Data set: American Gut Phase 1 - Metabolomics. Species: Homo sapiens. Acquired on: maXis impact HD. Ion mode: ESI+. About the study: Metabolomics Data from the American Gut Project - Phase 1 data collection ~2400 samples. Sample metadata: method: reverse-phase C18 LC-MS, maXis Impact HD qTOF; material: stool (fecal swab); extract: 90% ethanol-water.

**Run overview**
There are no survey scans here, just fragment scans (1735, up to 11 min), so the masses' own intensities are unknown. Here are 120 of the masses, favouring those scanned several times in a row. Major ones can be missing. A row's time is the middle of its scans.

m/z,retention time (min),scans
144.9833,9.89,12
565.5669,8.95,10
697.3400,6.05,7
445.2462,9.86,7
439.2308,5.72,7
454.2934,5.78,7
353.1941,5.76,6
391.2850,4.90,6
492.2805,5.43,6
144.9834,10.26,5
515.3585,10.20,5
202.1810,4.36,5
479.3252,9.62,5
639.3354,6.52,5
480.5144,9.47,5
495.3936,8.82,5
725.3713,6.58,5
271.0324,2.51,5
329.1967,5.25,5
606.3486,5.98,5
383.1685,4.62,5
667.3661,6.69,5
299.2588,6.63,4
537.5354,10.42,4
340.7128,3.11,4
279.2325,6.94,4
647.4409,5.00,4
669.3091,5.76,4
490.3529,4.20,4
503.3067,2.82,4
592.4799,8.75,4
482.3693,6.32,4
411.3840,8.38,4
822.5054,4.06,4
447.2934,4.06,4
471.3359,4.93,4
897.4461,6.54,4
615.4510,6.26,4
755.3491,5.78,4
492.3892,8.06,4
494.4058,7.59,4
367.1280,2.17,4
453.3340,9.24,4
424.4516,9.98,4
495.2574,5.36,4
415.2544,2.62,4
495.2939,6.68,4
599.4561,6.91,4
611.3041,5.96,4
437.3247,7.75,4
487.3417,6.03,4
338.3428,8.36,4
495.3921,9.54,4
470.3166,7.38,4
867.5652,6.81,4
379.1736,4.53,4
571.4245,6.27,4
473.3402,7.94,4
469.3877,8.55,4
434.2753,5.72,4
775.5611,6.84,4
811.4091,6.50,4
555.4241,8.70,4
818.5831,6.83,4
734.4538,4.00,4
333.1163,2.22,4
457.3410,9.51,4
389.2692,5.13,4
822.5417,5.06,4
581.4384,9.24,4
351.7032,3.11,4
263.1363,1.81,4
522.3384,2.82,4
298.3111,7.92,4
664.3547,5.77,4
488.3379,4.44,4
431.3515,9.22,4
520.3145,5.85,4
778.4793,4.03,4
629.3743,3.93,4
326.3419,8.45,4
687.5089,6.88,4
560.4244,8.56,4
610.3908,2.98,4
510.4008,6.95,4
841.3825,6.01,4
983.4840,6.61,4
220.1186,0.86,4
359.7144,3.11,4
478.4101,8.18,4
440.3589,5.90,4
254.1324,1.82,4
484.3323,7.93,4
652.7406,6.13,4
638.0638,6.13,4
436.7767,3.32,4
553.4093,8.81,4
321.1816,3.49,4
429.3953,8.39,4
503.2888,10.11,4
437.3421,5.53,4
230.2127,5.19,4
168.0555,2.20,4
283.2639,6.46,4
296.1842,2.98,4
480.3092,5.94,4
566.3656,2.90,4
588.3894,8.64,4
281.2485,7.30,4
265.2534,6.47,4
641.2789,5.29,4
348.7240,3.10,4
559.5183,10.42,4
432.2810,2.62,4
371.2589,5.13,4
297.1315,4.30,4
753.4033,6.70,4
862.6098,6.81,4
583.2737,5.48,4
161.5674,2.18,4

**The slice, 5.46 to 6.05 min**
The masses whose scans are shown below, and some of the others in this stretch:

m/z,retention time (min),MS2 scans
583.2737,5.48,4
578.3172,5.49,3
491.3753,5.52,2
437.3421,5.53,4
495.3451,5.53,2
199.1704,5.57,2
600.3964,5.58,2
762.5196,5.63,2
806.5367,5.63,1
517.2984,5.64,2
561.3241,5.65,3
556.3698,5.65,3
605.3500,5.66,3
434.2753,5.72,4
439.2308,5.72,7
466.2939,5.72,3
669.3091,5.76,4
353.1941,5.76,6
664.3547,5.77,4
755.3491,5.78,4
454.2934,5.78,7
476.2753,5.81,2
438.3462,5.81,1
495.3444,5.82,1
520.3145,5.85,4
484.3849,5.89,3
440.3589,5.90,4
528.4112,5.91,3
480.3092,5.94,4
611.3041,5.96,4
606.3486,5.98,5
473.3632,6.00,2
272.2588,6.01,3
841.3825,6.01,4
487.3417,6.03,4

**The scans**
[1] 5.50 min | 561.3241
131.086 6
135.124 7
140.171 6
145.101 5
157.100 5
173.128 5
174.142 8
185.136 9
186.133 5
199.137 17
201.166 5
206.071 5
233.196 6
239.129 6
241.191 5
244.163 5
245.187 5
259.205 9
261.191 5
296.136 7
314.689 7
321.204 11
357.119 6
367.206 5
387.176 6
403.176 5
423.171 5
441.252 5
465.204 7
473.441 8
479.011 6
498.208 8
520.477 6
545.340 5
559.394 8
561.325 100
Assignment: Tentative composition C26H50NaO11+. This scan alone may not settle the call.

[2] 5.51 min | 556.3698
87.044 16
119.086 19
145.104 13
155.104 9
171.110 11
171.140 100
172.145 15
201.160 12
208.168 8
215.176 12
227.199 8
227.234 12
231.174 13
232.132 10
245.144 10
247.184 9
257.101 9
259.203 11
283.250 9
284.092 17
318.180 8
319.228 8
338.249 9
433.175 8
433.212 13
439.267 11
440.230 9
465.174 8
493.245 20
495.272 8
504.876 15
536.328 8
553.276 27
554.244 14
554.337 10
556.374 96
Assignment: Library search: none. Formula: undetermined. Small ions: 119.086 C9H11+, 87.044 C4H7O2+.

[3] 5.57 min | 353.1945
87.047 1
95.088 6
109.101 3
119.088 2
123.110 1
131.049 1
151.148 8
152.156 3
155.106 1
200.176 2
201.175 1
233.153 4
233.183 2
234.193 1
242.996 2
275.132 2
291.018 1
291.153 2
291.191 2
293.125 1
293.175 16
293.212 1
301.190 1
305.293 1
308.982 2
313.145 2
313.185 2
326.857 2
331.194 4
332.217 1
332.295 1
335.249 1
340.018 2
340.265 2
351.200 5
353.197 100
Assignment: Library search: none. Formula: undetermined. Small ions: 151.148 C11H19+, 109.101 C8H13+.

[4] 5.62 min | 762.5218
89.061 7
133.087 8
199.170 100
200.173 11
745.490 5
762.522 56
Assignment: Tentative composition C36H76NO15+. This ion alone may not settle the call.

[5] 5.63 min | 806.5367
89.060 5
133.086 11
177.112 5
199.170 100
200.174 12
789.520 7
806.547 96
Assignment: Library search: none. Formula: undetermined. Small ions: 89.060 C4H9O2+.

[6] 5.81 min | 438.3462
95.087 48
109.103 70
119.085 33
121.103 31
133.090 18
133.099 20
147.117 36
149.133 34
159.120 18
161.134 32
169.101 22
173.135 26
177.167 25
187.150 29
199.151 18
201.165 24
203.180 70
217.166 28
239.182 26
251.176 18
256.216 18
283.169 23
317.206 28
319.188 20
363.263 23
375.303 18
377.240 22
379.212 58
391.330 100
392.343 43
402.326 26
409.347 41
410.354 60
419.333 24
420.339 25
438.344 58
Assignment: Tentative composition C30H45O2+. The selected precursor is its M+1 isotope peak.

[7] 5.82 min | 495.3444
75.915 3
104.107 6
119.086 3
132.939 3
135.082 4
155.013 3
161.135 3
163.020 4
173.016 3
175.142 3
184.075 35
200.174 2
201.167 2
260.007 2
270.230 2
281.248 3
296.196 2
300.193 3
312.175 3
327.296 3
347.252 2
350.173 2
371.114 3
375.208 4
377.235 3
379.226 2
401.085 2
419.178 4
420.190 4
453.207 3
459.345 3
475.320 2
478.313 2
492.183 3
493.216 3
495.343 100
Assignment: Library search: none. Formula: undetermined. Small ions: 119.086 C9H11+, 104.107 C5H14NO+. Often a marker: 104.107 (choline); isomers are possible.

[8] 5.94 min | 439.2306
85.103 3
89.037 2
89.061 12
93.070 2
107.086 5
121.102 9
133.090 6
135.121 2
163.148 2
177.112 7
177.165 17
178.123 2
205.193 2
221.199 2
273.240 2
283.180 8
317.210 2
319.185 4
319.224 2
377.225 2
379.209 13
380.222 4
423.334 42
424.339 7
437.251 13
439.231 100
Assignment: Tentative composition C21H36NaO8+.

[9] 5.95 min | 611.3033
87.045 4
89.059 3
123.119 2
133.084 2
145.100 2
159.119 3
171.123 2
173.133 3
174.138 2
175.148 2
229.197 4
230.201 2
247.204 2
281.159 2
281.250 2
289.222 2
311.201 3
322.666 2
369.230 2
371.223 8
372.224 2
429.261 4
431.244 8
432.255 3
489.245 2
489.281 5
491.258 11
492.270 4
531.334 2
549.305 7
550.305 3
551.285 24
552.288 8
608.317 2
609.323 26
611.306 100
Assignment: Tentative composition C29H48NaO12+. This scan alone may not settle the call. Confidence 0.80.

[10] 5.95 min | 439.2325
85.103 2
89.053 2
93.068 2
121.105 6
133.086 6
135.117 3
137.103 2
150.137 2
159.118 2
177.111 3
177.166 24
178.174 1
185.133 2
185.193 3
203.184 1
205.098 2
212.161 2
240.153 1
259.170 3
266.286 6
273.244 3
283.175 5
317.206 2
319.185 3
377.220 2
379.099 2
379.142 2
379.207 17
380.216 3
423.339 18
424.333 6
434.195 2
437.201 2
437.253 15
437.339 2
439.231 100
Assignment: Tentative composition C21H36NaO8+. This scan alone may not settle the call.

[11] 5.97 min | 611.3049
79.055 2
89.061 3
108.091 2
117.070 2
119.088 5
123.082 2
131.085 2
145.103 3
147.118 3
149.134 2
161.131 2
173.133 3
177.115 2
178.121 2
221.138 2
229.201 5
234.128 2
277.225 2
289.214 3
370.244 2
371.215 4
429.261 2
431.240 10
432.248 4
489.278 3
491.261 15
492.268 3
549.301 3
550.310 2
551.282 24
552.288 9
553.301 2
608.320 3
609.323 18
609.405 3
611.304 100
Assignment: Tentative composition C29H48NaO12+. This scan alone may not settle the call. Confidence 0.82.

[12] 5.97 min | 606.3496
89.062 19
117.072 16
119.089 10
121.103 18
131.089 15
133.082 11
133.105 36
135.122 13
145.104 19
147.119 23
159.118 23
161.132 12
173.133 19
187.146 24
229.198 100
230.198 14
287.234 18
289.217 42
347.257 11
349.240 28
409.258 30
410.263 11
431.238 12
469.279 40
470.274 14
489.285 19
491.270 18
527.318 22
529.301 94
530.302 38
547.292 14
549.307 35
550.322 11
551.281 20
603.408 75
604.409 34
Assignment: Tentative composition C29H52NO12+. This scan alone may not settle the call. Much of the strong signal is not assigned to this ion.

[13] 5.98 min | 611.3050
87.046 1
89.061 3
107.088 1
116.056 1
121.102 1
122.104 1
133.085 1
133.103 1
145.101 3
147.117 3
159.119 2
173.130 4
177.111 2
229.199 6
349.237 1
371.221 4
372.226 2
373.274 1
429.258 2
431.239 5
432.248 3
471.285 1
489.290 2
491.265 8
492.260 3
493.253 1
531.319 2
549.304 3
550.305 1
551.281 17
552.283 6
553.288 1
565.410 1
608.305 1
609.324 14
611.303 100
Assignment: Tentative composition C29H48NaO12+. This scan alone may not settle the call. Confidence 0.86.

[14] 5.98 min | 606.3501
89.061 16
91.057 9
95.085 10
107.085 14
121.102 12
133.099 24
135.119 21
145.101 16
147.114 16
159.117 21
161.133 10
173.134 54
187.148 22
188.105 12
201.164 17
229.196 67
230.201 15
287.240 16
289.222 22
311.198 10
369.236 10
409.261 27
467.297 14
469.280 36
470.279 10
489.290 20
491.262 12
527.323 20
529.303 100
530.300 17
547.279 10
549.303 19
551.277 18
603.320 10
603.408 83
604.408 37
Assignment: Tentative composition C29H52NO12+. This scan alone may not settle the call.

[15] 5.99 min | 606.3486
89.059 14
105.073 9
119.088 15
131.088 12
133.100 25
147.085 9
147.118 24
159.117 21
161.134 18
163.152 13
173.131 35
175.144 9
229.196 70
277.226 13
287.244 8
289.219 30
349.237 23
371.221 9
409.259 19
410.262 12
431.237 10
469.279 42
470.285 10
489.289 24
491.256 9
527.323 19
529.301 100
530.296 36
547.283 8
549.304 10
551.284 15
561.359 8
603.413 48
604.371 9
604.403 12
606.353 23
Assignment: Tentative composition C29H52NO12+. This scan alone may not settle the call. Confidence 0.81.

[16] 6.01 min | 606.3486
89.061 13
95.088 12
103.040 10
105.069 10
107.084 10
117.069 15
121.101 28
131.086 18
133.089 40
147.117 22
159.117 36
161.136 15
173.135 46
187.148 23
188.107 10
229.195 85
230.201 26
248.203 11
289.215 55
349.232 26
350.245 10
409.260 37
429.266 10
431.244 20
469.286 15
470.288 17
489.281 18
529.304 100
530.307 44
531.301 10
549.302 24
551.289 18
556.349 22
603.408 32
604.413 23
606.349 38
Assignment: Tentative composition C29H52NO12+. This scan alone may not settle the call. Confidence 0.81.

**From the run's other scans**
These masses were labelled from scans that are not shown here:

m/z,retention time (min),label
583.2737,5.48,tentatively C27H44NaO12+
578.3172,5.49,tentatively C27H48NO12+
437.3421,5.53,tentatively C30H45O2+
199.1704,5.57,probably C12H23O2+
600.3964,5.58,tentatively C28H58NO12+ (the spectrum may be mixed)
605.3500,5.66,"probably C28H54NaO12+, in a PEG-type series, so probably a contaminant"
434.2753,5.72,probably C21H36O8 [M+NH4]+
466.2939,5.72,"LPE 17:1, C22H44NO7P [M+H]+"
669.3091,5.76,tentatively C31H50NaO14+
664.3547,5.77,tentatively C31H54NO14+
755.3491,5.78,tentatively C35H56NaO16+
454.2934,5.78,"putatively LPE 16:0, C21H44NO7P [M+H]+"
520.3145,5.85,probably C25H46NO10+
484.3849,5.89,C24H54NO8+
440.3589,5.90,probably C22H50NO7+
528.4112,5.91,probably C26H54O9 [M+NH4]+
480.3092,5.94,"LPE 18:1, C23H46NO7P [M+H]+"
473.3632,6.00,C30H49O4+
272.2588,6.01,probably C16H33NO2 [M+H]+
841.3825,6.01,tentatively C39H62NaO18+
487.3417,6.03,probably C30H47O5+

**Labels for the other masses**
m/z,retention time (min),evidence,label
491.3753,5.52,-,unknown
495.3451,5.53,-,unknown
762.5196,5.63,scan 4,tentatively C36H76NO15+
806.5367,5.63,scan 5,unknown
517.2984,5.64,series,"probably a PEG-type polymer or detergent, in a series with steps of C2H4O"
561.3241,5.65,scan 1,"tentatively C26H50NaO11+, in a PEG-type series, so probably a contaminant"
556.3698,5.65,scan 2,unknown
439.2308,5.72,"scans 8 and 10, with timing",probably [M+Na]+ of the molecule that gives 434.2753 (C21H36O8)
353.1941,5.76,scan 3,unknown
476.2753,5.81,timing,probably [M+Na]+ of the molecule that gives 454.2934 (putatively LPE 16:0)
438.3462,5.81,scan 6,perhaps an isotope peak of C30H45O2+
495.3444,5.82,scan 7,unknown
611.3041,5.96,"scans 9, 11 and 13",tentatively C29H48NaO12+
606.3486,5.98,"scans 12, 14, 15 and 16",tentatively C29H52NO12+ (the spectrum may be mixed)

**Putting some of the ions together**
- At 5.72 min, 2 masses probably come from one molecule, C21H36O8: 434.2753 [M+NH4]+ and 439.2308 [M+Na]+.
- At 5.78 min, 2 masses probably come from one molecule, putatively LPE 16:0 (C21H44NO7P): 454.2934 [M+H]+ and 476.2753 [M+Na]+.